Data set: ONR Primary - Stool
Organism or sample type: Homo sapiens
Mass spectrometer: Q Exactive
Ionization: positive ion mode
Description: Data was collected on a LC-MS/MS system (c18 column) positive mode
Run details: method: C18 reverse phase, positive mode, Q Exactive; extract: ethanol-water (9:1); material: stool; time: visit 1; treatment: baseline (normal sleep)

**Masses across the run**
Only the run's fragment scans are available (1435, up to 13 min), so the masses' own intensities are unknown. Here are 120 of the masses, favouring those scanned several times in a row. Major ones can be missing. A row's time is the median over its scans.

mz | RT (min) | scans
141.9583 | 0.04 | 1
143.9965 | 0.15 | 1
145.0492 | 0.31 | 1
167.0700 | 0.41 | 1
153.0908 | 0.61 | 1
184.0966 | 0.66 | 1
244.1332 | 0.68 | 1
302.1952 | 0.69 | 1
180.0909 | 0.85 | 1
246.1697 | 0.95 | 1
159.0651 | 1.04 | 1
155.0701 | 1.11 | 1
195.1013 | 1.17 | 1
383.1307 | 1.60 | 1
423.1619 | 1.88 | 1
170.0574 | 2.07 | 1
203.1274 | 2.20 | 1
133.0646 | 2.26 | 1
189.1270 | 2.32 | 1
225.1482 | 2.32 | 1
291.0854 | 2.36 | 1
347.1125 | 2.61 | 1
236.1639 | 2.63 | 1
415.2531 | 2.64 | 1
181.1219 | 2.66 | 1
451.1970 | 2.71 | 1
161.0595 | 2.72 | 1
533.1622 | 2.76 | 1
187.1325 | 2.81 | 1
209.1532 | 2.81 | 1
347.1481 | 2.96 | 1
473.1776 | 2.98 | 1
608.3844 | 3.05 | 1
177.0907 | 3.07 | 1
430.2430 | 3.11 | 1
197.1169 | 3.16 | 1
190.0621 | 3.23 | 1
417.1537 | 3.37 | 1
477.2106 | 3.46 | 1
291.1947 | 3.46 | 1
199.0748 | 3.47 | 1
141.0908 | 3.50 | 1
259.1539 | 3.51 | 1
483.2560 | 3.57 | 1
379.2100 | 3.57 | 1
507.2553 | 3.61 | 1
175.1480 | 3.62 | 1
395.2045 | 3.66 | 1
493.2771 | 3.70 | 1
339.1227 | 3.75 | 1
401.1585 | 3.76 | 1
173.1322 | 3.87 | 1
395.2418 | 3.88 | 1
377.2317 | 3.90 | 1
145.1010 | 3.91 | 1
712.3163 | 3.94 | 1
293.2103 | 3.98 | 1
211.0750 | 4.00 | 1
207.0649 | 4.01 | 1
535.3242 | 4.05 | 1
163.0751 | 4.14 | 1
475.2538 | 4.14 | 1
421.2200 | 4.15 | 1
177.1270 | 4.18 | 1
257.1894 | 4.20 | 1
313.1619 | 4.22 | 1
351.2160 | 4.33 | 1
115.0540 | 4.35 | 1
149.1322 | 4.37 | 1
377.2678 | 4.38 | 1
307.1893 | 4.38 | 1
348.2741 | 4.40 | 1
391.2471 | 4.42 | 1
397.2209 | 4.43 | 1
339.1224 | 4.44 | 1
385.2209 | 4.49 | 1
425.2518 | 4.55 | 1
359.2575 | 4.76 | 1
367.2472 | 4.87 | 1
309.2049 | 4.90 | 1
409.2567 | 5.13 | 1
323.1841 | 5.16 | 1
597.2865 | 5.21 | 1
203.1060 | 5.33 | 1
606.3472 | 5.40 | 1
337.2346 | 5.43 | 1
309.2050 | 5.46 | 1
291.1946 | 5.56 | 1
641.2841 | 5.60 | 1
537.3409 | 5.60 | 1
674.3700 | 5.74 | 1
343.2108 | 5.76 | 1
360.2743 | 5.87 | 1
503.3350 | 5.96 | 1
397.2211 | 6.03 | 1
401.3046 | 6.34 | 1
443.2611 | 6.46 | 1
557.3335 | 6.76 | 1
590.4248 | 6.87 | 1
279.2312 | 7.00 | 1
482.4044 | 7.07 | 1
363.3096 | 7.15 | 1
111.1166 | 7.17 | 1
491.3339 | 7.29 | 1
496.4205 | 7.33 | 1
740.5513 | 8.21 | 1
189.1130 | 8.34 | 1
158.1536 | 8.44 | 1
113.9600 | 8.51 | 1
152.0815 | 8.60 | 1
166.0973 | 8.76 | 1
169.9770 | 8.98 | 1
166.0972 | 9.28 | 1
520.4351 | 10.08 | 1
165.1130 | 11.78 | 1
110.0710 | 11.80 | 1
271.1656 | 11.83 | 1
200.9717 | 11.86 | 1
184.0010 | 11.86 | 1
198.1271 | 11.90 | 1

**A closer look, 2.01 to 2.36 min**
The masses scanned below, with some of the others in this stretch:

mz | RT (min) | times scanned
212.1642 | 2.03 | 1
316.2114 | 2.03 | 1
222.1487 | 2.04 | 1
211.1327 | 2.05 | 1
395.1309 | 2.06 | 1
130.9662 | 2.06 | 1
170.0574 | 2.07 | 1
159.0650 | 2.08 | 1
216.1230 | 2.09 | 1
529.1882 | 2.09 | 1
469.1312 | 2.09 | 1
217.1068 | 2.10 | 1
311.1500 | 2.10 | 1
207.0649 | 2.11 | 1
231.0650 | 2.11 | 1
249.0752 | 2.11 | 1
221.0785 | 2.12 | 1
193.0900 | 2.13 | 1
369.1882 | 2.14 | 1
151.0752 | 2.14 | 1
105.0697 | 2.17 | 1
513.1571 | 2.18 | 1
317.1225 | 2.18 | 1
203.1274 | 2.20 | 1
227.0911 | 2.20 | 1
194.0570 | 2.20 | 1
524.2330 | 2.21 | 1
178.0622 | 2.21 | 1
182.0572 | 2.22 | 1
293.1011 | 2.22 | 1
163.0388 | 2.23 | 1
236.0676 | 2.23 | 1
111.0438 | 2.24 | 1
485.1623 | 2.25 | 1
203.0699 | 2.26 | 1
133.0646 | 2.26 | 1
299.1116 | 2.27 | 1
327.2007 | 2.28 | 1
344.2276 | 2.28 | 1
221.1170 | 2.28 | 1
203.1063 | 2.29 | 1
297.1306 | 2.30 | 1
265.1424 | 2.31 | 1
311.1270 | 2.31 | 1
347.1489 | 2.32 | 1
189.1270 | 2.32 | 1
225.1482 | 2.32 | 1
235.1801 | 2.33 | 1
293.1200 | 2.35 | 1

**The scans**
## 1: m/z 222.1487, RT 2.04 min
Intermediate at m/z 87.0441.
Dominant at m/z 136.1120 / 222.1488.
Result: Ion formula probably C13H20NO2+.
Assigned peaks: 222.1488 C13H20NO2+ precursor; 136.1120 C9H14N+ (C4H6O2 lost); 87.0441 C4H7O2+

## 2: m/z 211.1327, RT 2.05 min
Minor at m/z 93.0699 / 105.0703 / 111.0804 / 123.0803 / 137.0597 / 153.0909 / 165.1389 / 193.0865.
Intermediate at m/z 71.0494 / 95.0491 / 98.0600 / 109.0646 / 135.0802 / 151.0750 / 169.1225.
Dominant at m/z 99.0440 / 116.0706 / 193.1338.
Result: C12H19O3+; most likely C12H18O3 as [M+H]+. No structure assigned.
Assigned peaks: 169.1225 C10H17O2+ (C2H2O lost); 153.0909 C9H13O2+ (C3H6O lost); 151.0750 C9H11O2+ (C3H8O lost); 137.0597 C8H9O2+ (C4H10O lost); 135.0802 C9H11O+ (C3H8O2 lost); 123.0803 C8H11O+ (C4H8O2 lost); 111.0804 C7H11O+; 109.0646 C7H9O+; 105.0703 C8H9+; 99.0440 C5H7O2+; 95.0491 C6H7O+; 93.0699 C7H9+; 71.0494 C4H7O+

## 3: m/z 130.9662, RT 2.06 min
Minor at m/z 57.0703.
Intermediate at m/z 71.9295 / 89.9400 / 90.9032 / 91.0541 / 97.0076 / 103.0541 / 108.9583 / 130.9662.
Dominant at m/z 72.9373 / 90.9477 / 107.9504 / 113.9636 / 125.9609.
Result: Reads as inorganic or metal-containing ion.

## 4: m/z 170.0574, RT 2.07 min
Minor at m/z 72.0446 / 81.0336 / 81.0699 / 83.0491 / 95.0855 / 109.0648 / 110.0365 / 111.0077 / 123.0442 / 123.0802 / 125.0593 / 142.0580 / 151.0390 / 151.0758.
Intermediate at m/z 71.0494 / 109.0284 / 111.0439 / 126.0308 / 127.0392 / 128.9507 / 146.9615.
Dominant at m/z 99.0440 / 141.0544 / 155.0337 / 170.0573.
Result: Low-mass fragments fit 155.0337 C7H7O4+, 141.0544 C7H9O3+, 127.0392 C6H7O3+, 125.0593 C7H9O2+, 123.0442 C7H7O2+, 111.0439 C6H7O2+, 109.0648 C7H9O+, 109.0284 C6H5O2+, 99.0440 C5H7O2+, 81.0336 C5H5O+, 72.0446 C3H6NO+, 71.0494 C4H7O+. Formula: undetermined. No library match.

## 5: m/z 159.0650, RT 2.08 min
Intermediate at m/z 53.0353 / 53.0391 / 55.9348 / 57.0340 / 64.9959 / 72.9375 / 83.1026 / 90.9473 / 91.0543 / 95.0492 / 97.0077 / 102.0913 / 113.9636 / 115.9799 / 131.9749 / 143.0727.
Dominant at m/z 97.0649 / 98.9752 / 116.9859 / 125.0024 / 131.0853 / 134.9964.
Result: Ion formula probably C7H11O4+. A better scan would help confirm this.

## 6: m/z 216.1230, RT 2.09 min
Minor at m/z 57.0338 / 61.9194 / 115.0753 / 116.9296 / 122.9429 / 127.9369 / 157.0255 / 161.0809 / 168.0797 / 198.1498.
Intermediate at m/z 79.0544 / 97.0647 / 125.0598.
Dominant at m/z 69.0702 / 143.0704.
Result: Ion formula probably C10H18NO4+.
Assigned peaks: 161.0809 C7H13O4+ (C3H5N lost); 143.0704 C7H11O3+ (C3H7NO lost); 125.0598 C7H9O2+ (C3H9NO2 lost); 115.0753 C6H11O2+; 97.0647 C6H9O+; 79.0544 C6H7+; 69.0702 C5H9+; 57.0338 C3H5O+

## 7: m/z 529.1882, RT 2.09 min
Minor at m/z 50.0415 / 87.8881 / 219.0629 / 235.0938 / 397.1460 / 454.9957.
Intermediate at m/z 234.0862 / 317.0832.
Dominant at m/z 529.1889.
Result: C22H34NaO13+; most likely C22H34O13 as [M+Na]+. No structure assigned.
Assigned peaks: 529.1889 C22H34NaO13+ precursor; 397.1460 C17H26NaO9+; 317.0832 C11H18NaO9+; 235.0938 C11H16NaO4+; 234.0862 C11H15NaO4+•; 219.0629 C10H12NaO4+

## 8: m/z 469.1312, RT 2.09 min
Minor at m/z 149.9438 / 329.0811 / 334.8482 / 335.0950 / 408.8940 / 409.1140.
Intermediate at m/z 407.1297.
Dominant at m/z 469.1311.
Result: Ion formula probably C19H26NaO12+.

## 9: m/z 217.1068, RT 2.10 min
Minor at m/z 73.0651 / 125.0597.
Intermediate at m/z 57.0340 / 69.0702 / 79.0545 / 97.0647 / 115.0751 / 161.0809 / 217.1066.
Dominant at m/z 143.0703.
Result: Ion formula probably C10H17O5+.
Assigned peaks: 217.1066 C10H17O5+ precursor; 161.0809 C7H13O4+ (C3H4O lost); 143.0703 C7H11O3+ (C3H6O2 lost); 125.0597 C7H9O2+ (C3H8O3 lost); 115.0751 C6H11O2+; 97.0647 C6H9O+; 79.0545 C6H7+; 73.0651 C4H9O+; 69.0702 C5H9+; 57.0340 C3H5O+

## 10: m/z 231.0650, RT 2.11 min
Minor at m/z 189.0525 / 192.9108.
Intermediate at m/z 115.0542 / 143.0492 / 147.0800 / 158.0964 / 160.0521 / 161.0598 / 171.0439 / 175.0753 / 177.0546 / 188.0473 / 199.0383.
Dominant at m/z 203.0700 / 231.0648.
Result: Composition C13H11O4+; not identified further.
Assigned peaks: 231.0648 C13H11O4+ precursor; 203.0700 C12H11O3+ (CO lost); 199.0383 C12H7O3+ (CH4O lost); 188.0473 C11H8O3+•; 177.0546 C10H9O3+ (C3H2O lost); 175.0753 C11H11O2+ (C2O2 lost); 171.0439 C11H7O2+ (C2H4O2 lost); 161.0598 C10H9O2+ (C3H2O2 lost); 160.0521 C10H8O2+•; 147.0800 C10H11O+ (C3O3 lost); 143.0492 C10H7O+ (C3H4O3 lost); 115.0542 C9H7+

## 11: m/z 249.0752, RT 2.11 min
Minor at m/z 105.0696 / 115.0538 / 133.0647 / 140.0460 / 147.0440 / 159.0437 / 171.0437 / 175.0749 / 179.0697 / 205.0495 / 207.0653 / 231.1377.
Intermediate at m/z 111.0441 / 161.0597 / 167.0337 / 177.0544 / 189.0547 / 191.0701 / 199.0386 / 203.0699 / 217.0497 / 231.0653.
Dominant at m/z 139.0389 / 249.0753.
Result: C13H13O5+; most likely C13H12O5 as [M+H]+. No structure assigned.
Assigned peaks: 249.0753 C13H13O5+ precursor; 231.0653 C13H11O4+ (H2O lost); 217.0497 C12H9O4+ (CH4O lost); 207.0653 C11H11O4+ (C2H2O lost); 205.0495 C11H9O4+ (C2H4O lost); 203.0699 C12H11O3+ (CH2O2 lost); 199.0386 C12H7O3+; 191.0701 C11H11O3+ (C2H2O2 lost); 189.0547 C11H9O3+ (C2H4O2 lost); 179.0697 C10H11O3+ (C3H2O2 lost); 177.0544 C10H9O3+ (C3H4O2 lost); 175.0749 C11H11O2+ (C2H2O3 lost); 171.0437 C11H7O2+ (C2H6O3 lost); 167.0337 C8H7O4+ (C5H6O lost); 161.0597 C10H9O2+ (C3H4O3 lost); 159.0437 C10H7O2+ (C3H6O3 lost); 147.0440 C9H7O2+; 140.0460 C7H8O3+•; 139.0389 C7H7O3+; 133.0647 C9H9O+; 115.0538 C9H7+; 111.0441 C6H7O2+; 105.0696 C8H9+

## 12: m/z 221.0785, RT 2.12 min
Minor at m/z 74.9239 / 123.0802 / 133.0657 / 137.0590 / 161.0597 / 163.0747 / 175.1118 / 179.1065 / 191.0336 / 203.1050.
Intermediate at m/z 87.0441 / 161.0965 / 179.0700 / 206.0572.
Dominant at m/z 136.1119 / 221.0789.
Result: Low-mass fragments fit 123.0802 C8H11O+, 87.0441 C4H7O2+. Formula: undetermined. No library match.

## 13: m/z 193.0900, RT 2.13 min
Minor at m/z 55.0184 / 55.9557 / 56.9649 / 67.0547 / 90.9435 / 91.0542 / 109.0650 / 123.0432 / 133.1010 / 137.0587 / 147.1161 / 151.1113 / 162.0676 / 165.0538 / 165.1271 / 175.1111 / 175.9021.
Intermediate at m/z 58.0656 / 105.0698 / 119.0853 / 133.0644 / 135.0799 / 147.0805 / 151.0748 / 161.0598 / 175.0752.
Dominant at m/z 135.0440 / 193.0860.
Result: Low-mass fragments fit 133.1010 C10H13+, 119.0853 C9H11+. Formula: undetermined. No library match.

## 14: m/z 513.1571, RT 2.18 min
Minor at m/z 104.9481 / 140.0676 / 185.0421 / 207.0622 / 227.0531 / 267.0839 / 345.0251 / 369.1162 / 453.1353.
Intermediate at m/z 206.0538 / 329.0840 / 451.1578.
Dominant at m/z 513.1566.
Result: C21H30NaO13+; most likely C21H30O13 as [M+Na]+. No structure assigned.
Assigned peaks: 513.1566 C21H30NaO13+ precursor; 453.1353 C19H26NaO11+ (C2H4O2 lost); 451.1578 C20H28NaO10+ (CH2O3 lost); 369.1162 C15H22NaO9+; 329.0840 C12H18NaO9+; 267.0839 C11H16NaO6+; 227.0531 C8H12NaO6+; 207.0622 C9H12NaO4+; 206.0538 C9H11NaO4+•; 185.0421 C6H10NaO5+
Structure candidates for C21H30O13 [M+Na]+, most likely first: COc1cc(CO)cc(OC)c1OC1OC(COC(=O)CC(C)(O)CC(=O)O)C(O)C(O)C1O (in silico) (0.15); COc1cc(OC2OC(COC(=O)CC(C)(O)CC(=O)O)C(O)C(O)C2O)cc(OC)c1OC (in silico) (0.06); none of these (0.79)

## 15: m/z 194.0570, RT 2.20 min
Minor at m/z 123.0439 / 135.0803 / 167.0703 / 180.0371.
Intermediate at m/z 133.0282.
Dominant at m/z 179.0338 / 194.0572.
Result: Likely calcium adduct ion: CaC4H14N2O4+.

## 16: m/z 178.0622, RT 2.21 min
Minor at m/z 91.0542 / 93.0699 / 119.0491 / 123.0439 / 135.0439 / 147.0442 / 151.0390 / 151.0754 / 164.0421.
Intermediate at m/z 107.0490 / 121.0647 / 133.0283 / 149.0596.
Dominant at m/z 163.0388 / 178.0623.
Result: Precursor ion composition C10H10O3+; no structure assigned.
Assigned peaks: 178.0623 C10H10O3+ precursor; 163.0388 C9H7O3+ (CH3 lost); 151.0390 C8H7O3+ (C2H3 lost); 149.0596 C9H9O2+ (CHO lost); 147.0442 C9H7O2+ (CH3O lost); 135.0439 C8H7O2+ (C2H3O lost); 133.0283 C8H5O2+ (C2H5O lost); 123.0439 C7H7O2+ (C3H3O lost); 121.0647 C8H9O+ (C2HO2 lost); 119.0491 C8H7O+ (C2H3O2 lost); 107.0490 C7H7O+ (C3H3O2 lost); 93.0699 C7H9+ (C3HO3 lost); 91.0542 C7H7+ (C3H3O3 lost)

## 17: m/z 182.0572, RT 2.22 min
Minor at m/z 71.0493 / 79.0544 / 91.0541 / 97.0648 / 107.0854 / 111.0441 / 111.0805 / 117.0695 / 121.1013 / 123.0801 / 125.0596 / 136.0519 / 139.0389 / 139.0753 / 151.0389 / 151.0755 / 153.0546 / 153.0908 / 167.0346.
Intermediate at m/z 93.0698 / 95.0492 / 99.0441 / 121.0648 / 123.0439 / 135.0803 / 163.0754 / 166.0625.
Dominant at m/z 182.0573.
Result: Precursor loses CH2O2 to 136.0519. Low-mass fragments fit 153.0546 C8H9O3+, 139.0389 C7H7O3+, 125.0596 C7H9O2+, 123.0439 C7H7O2+, 121.0648 C8H9O+, 117.0695 C9H9+, 111.0441 C6H7O2+, 99.0441 C5H7O2+, 91.0541 C7H7+, 79.0544 C6H7+, 71.0493 C4H7O+. Formula: undetermined. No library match.

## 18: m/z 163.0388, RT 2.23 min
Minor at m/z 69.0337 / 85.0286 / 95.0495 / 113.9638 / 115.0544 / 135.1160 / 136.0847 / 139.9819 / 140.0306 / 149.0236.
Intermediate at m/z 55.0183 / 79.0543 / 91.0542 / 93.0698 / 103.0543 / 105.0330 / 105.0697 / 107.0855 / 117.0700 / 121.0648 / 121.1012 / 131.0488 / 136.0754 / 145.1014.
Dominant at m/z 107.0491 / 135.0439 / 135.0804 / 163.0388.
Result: Composition C9H7O3+; not identified further.

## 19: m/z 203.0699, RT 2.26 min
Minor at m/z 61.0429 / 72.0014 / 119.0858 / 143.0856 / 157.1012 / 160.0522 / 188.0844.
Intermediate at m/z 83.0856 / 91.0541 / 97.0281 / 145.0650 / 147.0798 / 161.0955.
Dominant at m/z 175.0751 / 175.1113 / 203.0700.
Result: Composition C12H11O3+; not identified further.
Assigned peaks: 203.0700 C12H11O3+ precursor; 175.0751 C11H11O2+ (CO lost); 160.0522 C10H8O2+•; 147.0798 C10H11O+ (C2O2 lost); 145.0650 C10H9O+ (C2H2O2 lost); 119.0858 C9H11+ (C3O3 lost); 97.0281 C5H5O2+; 91.0541 C7H7+

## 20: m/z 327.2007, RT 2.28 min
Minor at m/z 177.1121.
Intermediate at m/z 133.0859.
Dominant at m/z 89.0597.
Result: Composition C14H31O8+; not identified further.
Assigned peaks: 177.1121 C8H17O4+; 133.0859 C6H13O3+; 89.0597 C4H9O2+

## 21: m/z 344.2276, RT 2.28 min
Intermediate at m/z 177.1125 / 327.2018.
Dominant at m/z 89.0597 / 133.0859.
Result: C14H30O8, seen as [M+NH4]+; assigned to heptaethylene glycol, OCCOCCOCCOCCOCCOCCOCCO.
Assigned peaks: 327.2018 C14H31O8+ (NH3 lost); 177.1125 C8H17O4+ from *CCOCCOCCOCCO; 133.0859 C6H13O3+ from *CCOCCOCCO; 89.0597 C4H9O2+ from *CCOCCO
Structure candidates for C14H30O8 [M+NH4]+, most likely first: heptaethylene glycol, OCCOCCOCCOCCOCCOCCOCCO (0.95); none of these (0.05)

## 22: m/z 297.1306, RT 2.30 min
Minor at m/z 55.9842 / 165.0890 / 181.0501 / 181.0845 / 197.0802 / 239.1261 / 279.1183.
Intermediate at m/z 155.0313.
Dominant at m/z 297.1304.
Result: C13H22NaO6+; most likely C13H22O6 as [M+Na]+. No structure assigned.
Assigned peaks: 297.1304 C13H22NaO6+ precursor; 239.1261 C11H20NaO4+ (C2H2O2 lost); 197.0802 C10H13O4+; 165.0890 C8H14NaO2+; 155.0313 C5H8NaO4+

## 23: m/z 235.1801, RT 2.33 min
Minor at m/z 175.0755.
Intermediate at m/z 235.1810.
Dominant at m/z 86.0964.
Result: C14H23N2O+; most likely C14H22N2O as [M+H]+. No structure assigned.
Assigned peaks: 235.1810 C14H23N2O+ precursor; 86.0964 C5H12N+

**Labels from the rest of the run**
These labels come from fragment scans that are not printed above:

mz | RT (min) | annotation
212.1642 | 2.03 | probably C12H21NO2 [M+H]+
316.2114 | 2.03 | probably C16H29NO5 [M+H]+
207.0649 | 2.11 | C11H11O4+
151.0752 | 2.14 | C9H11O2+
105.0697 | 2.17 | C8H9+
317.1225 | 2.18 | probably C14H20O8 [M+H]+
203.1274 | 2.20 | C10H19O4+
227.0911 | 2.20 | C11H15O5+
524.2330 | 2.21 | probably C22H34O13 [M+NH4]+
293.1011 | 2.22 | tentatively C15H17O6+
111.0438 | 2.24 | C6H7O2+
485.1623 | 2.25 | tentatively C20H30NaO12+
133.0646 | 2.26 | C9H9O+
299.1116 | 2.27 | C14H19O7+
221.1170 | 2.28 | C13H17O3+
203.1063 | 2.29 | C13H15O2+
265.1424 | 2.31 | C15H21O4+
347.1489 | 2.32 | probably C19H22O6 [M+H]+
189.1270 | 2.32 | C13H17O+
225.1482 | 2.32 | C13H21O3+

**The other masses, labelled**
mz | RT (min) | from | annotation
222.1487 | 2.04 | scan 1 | tentatively C13H20NO2+
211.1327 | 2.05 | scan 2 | probably C12H18O3 [M+H]+
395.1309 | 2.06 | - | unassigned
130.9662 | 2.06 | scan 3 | probably an inorganic or metal-containing ion
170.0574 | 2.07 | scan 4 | unassigned
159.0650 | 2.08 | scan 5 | tentatively C7H11O4+
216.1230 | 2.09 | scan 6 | tentatively C10H18NO4+
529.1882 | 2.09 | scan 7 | probably C22H34O13 [M+Na]+
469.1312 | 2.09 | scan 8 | tentatively C19H26NaO12+
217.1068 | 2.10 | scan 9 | tentatively C10H17O5+
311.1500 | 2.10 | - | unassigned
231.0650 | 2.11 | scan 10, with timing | probably [M+H-H2O]+ of the molecule that gives 249.0752 (C13H12O5)
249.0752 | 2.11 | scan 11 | probably C13H12O5 [M+H]+
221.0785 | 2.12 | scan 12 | unassigned
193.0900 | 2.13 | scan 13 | unassigned
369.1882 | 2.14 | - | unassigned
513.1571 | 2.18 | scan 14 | probably C21H30O13 [M+Na]+
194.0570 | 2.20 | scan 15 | probably a calcium adduct ion
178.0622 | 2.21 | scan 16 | C10H10O3+
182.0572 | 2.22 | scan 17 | unassigned
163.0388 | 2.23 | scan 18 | probably C9H7O3+
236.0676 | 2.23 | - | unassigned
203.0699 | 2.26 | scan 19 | C12H11O3+
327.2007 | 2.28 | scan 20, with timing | probably [M+H]+ of the molecule that gives 344.2276 (heptaethylene glycol), usually a lab contaminant
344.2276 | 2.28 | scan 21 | heptaethylene glycol, C14H30O8 [M+NH4]+, usually a lab contaminant
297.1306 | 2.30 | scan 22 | probably C13H22O6 [M+Na]+
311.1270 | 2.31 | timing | probably [M+H-2H2O]+ of the molecule that gives 347.1489 (C19H22O6)
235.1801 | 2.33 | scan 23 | probably C14H22N2O [M+H]+
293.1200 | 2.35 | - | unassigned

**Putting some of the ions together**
- At 2.11 min, 2 masses probably come from one molecule, C13H12O5: 249.0752 [M+H]+ and 231.0650 [M+H-H2O]+.
- At 2.28 min, 2 masses probably come from one molecule, heptaethylene glycol (C14H30O8), usually a lab contaminant: 344.2276 [M+NH4]+ and 327.2007 [M+H]+.
- At 2.32 min, 2 masses probably come from one molecule, C19H22O6: 347.1489 [M+H]+ and 311.1270 [M+H-2H2O]+.